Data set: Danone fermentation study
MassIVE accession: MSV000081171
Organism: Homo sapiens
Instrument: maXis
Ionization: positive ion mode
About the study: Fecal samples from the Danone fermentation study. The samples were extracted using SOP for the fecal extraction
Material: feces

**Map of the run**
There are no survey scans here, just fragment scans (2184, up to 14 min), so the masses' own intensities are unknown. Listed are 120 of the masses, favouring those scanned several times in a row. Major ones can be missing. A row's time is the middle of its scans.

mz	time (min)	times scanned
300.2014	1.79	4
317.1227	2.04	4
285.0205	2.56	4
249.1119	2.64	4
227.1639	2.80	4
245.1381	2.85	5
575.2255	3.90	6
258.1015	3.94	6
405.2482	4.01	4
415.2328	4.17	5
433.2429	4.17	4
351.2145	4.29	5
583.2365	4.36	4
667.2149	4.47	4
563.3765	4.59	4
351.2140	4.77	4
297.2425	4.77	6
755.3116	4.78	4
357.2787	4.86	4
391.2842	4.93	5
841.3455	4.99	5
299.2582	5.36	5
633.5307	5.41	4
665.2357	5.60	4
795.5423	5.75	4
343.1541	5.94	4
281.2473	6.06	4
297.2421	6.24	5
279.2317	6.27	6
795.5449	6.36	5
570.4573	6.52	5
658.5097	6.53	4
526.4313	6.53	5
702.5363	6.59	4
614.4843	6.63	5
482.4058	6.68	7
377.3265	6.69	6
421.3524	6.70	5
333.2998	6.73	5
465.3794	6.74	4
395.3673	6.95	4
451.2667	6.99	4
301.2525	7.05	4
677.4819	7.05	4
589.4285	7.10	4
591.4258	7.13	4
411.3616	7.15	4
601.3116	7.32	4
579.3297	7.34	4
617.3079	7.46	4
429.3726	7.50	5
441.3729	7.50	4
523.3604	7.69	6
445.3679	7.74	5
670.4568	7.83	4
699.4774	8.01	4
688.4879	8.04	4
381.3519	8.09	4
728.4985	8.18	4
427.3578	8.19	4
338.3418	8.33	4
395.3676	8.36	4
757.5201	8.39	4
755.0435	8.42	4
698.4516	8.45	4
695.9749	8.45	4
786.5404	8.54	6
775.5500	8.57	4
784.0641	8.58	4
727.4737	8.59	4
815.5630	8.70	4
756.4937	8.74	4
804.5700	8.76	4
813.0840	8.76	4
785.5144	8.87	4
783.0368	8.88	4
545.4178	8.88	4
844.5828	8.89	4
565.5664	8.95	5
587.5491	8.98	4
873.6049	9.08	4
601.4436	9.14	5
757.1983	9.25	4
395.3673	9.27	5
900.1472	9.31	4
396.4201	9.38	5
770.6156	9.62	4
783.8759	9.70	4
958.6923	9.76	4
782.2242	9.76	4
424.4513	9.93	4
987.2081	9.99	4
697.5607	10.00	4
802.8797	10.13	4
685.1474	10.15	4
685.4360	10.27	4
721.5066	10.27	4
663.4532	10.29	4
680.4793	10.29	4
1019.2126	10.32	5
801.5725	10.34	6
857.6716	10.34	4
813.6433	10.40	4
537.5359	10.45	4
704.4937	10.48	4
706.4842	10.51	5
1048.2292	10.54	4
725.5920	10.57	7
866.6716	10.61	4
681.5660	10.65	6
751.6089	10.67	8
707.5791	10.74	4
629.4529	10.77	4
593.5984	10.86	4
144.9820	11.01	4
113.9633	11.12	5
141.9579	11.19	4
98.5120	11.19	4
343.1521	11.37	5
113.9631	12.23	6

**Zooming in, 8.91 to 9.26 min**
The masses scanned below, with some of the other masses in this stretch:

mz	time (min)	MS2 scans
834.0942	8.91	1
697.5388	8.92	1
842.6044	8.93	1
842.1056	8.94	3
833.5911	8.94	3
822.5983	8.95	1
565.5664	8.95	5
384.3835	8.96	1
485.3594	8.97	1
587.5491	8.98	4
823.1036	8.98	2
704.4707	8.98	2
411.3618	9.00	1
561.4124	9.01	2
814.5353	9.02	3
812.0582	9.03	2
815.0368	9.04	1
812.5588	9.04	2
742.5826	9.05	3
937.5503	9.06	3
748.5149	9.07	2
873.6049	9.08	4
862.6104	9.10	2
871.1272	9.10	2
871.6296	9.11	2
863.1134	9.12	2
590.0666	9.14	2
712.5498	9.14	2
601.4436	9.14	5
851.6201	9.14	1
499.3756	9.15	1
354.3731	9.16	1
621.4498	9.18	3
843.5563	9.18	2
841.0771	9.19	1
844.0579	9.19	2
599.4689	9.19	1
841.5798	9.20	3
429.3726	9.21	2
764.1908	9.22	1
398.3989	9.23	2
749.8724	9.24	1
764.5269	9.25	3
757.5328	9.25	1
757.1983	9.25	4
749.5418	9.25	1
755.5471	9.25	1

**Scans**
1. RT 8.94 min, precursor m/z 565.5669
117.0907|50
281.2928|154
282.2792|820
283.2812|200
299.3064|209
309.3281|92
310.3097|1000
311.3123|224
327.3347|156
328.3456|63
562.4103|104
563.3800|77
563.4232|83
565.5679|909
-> Likely N-[2-(hexadecanoylamino)ethyl]octadecanamide, CCCCCCCCCCCCCCCCCC(=O)NCCNC(=O)CCCCCCCCCCCCCCC or a close isomer (C36H72N2O2, [M+H]+). This scan alone may not settle the call. (p = 0.74)

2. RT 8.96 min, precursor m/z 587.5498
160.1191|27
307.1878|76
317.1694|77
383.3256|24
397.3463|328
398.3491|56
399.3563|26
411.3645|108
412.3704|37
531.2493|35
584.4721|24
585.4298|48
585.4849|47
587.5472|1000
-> Appears at about the same time as scan 1, and together they fit one molecule, C36H72N2O2, as [M+H]+ there and [M+Na]+ here. That would make the ion C36H72N2NaO2+.

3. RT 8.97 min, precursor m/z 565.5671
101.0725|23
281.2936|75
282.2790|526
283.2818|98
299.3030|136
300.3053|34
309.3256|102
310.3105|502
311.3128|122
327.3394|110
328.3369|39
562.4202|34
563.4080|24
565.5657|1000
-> Likely N-[2-(hexadecanoylamino)ethyl]octadecanamide, CCCCCCCCCCCCCCCCCC(=O)NCCNC(=O)CCCCCCCCCCCCCCC or a close isomer (C36H72N2O2, [M+H]+). (p = 0.71) Likely class: Fatty Acyls. This scan alone may not settle the call.

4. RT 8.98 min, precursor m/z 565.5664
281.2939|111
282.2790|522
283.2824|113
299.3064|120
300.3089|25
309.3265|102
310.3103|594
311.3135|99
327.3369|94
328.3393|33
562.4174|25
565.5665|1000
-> Peaks explained: 327.3369 C20H43N2O+, 310.3103 C20H40NO+, 309.3265 C20H41N2+, 299.3064 C18H39N2O+, 282.2790 C18H36NO+, 281.2939 C18H37N2+. Likely N-[2-(hexadecanoylamino)ethyl]octadecanamide, CCCCCCCCCCCCCCCCCC(=O)NCCNC(=O)CCCCCCCCCCCCCCC or a close isomer (C36H72N2O2, [M+H]+). (p = 0.73)

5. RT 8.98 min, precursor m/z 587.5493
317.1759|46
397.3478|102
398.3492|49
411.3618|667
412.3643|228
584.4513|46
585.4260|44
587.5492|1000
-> Elutes with scan 1, and the two masses fit one molecule, C36H72N2O2, as [M+H]+ there and [M+Na]+ here. That would make the ion C36H72N2NaO2+.

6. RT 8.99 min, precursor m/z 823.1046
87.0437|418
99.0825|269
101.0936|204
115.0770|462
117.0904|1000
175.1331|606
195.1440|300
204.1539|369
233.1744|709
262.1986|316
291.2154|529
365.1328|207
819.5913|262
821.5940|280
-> Low-mass fragments fit 87.0437 C4H7O2+. No formula scored well. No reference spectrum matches.

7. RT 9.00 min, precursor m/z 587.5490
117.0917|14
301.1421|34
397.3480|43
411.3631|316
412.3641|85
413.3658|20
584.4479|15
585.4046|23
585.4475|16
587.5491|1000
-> Appears at about the same time as scan 1, and together they fit one molecule, C36H72N2O2, as [M+H]+ there and [M+Na]+ here. The ion is then C36H72N2NaO2+.

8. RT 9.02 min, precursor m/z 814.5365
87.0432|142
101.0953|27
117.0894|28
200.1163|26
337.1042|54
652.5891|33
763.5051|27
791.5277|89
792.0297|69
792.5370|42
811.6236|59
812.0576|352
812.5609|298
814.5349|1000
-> Low-mass fragments fit 87.0432 C4H7O2+. No formula scored well. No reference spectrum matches.

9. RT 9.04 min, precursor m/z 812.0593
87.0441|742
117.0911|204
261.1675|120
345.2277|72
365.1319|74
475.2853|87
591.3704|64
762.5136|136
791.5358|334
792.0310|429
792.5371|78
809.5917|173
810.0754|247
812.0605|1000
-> Low-mass fragments fit 117.0911 C6H13O2+, 87.0441 C4H7O2+. No formula scored well. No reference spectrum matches.

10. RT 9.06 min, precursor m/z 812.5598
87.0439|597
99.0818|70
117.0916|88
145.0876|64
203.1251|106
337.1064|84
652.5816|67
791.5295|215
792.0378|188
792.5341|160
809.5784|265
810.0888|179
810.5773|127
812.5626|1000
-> Low-mass fragments fit 117.0916 C6H13O2+, 87.0439 C4H7O2+. No formula scored well. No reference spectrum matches.

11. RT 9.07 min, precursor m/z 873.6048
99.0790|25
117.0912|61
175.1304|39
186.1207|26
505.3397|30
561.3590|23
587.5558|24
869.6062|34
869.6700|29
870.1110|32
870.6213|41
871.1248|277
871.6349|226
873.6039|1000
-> Low-mass fragments fit 117.0912 C6H13O2+. No formula scored well. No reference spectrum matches.

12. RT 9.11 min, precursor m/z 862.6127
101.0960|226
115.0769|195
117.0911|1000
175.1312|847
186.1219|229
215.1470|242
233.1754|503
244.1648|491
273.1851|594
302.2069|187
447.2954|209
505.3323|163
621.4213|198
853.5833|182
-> Low-mass fragments fit 117.0911 C6H13O2+, 101.0960 C6H13O+. No formula scored well. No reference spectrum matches.

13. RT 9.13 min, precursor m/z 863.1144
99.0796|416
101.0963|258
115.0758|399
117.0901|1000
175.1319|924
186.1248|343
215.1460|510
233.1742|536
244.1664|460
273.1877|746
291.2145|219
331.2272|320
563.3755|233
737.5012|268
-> Low-mass fragments fit 115.0758 C6H11O2+, 101.0963 C6H13O+. No formula scored well. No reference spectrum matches.

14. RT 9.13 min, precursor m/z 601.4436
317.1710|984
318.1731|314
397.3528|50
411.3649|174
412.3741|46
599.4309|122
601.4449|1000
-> Ion formula probably C37H61O6+. This scan alone may not settle the call. Some main peaks are unassigned, so the spectrum may be mixed.

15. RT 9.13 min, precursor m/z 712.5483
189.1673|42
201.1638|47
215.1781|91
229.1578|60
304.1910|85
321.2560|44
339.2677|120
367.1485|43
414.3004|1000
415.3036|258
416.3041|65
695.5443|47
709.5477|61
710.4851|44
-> Assigned product ions: 414.3004 C26H40NO3+, 339.2677 C24H35O+, 304.1910 C18H26NO3+, 229.1578 C16H21O+, 215.1781 C16H23+, 201.1638 C15H21+. Ion C44H74NO6+, likely [M+H]+ of C44H73NO6; structure open. (p = 0.93).
Possible structures for C44H73NO6 [M+H]+ (probability):
  0.48 CCCCCC=CCC=CCCCCCCCC(=O)OC1CCC2(C)C(CCC3C2CC(O)C2(C)C(C(C)CCC(=O)NCC(=O)O)CCC32)C1
  0.52 not listed

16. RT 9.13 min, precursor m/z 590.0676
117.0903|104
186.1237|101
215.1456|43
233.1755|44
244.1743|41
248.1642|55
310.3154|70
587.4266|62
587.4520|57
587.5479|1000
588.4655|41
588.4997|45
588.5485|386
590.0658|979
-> Likely inorganic or metal-containing ion. (p = 0.80)

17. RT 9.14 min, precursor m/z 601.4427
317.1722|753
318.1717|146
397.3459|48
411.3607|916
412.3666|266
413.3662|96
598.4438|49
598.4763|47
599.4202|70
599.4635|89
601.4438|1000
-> Ion formula probably C37H61O6+. This scan alone may not settle the call. (p = 0.74)

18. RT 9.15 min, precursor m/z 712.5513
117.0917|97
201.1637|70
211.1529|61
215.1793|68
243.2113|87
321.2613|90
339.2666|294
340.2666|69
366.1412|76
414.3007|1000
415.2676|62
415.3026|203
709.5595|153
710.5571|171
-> Assigned ions: 414.3007 C26H40NO3+, 339.2666 C24H35O+, 321.2613 C17H37O5+, 117.0917 C6H13O2+. Ion C44H74NO6+, likely [M+H]+ of C44H73NO6; structure open. (p = 0.83).
Possible structures for C44H73NO6 [M+H]+ (probability):
  0.31 CCCCCC=CCC=CCCCCCCCC(=O)OC1CCC2(C)C(CCC3C2CC(O)C2(C)C(C(C)CCC(=O)NCC(=O)O)CCC32)C1
  0.69 not listed

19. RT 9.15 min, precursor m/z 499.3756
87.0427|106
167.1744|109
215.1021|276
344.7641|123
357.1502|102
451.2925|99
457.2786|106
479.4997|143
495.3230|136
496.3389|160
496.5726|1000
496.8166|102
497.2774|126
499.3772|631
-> Ion formula probably C30H52NaO4+. This scan alone may not settle the call. Some main peaks are unassigned, so the spectrum may be mixed.

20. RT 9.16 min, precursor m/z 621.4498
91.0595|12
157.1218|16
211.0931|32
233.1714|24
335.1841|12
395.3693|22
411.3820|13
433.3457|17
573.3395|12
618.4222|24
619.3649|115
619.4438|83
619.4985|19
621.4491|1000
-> Ion formula probably C38H62NaO5+. This ion alone may not settle the call.

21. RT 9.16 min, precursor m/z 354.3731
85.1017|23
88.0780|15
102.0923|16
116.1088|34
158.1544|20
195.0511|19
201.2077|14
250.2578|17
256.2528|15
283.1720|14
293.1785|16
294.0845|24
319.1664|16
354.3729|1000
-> Ion formula probably C23H48NO+. This scan alone may not settle the call.

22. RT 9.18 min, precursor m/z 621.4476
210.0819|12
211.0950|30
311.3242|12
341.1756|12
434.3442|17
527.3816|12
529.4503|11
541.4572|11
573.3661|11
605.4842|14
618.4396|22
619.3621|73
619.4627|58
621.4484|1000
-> Ion formula probably C38H62NaO5+. This ion alone may not settle the call.

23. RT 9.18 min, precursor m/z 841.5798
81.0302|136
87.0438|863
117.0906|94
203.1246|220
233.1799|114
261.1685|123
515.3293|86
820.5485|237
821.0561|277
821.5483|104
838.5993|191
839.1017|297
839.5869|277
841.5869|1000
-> Low-mass fragments fit 87.0438 C4H7O2+. No formula scored well. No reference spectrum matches.

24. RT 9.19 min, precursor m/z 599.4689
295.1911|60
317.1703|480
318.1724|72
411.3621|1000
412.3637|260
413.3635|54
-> Ion formula probably C38H63O5+. This scan alone may not settle the call. (p = 0.71)

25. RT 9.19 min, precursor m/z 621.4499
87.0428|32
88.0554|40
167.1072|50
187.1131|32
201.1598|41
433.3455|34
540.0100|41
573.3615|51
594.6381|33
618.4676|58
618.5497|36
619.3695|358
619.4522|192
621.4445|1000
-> Ion formula probably C38H62NaO5+. This ion alone may not settle the call.

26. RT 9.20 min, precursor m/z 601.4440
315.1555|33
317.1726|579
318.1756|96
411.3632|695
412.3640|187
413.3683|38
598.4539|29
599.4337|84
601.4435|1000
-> Ion formula probably C37H61O6+. This scan alone may not settle the call. (p = 0.78)

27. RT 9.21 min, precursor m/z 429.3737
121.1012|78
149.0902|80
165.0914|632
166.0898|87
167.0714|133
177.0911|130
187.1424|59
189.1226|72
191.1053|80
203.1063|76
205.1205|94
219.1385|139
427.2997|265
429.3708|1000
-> Assigned ions: 219.1385 C14H19O2+, 165.0914 C10H13O2+. Ion formula probably C29H49O2+. (p = 0.60)

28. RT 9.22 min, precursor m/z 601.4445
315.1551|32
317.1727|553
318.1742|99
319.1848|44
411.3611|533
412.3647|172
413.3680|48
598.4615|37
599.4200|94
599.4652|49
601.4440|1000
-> Ion formula probably C37H61O6+. This scan alone may not settle the call. (p = 0.78)

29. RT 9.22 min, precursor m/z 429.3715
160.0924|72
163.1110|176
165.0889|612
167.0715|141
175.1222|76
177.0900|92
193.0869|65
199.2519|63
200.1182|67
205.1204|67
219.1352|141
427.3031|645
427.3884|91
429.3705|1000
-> Fragments: 177.0900 C11H13O2+, 163.1110 C11H15O+. Ion formula probably C29H49O2+. Some main peaks are unassigned, so the spectrum may be mixed.

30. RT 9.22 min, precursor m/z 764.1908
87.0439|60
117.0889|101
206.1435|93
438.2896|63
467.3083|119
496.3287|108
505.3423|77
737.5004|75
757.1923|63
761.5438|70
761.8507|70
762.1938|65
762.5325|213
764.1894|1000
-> Low-mass fragments fit 87.0439 C4H7O2+. No formula scored well. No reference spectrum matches.

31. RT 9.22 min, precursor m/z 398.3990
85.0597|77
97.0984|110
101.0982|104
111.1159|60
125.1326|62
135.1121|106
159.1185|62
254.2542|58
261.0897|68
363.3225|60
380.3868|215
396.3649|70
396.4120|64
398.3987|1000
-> Precursor loses H2O to 380.3868. Fragments: 380.3868 C25H50NO+, 125.1326 C9H17+. Ion formula C25H52NO2+; adduct and structure open.

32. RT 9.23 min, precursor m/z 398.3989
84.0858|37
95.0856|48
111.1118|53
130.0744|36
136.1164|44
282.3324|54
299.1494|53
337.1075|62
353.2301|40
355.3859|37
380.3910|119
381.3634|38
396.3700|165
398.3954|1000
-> Low-mass fragments fit 95.0856 C7H11+. No formula scored well. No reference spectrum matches.

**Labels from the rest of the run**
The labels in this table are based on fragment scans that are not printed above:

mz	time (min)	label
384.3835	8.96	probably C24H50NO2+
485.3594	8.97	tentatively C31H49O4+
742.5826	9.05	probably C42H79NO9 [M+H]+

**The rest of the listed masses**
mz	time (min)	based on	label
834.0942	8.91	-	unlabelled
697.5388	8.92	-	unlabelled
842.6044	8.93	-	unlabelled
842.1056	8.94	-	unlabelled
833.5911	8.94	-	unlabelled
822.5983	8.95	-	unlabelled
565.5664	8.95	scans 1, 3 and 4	likely N-[2-(hexadecanoylamino)ethyl]octadecanamide or an isomer, C36H72N2O2 [M+H]+, usually a lab contaminant
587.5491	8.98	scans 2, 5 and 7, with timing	probably [M+Na]+ of the molecule that gives 565.5664 (likely N-[2-(hexadecanoylamino)ethyl]octadecanamide or an isomer), usually a lab contaminant
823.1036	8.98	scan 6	unlabelled
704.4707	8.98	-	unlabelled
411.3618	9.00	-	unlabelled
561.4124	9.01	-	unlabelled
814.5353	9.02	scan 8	unlabelled
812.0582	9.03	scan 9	unlabelled
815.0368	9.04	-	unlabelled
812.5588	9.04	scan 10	unlabelled
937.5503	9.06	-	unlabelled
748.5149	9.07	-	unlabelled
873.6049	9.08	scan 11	unlabelled
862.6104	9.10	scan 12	unlabelled
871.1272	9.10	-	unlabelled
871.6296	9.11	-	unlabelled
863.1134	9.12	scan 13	unlabelled
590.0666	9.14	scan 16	probably an inorganic or metal-containing ion
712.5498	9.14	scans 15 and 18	probably C44H73NO6 [M+H]+
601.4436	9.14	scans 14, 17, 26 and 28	tentatively C37H61O6+ (the spectrum may be mixed)
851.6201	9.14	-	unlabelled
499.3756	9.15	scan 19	tentatively C30H52NaO4+ (the spectrum may be mixed)
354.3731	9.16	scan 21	tentatively C23H48NO+
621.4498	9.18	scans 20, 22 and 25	tentatively C38H62NaO5+
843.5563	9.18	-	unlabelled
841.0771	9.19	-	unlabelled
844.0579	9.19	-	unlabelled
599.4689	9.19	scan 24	tentatively C38H63O5+
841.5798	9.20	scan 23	unlabelled
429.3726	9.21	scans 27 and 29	tentatively C29H49O2+
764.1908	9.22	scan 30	unlabelled
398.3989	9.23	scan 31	probably C25H52NO2+
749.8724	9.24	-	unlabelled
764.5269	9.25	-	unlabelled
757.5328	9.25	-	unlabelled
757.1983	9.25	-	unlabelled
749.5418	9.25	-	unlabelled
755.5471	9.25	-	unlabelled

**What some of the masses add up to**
- At 8.95 min, 2 masses probably come from one molecule, likely N-[2-(hexadecanoylamino)ethyl]octadecanamide or an isomer (C36H72N2O2), usually a lab contaminant: 565.5664 [M+H]+ and 587.5491 [M+Na]+.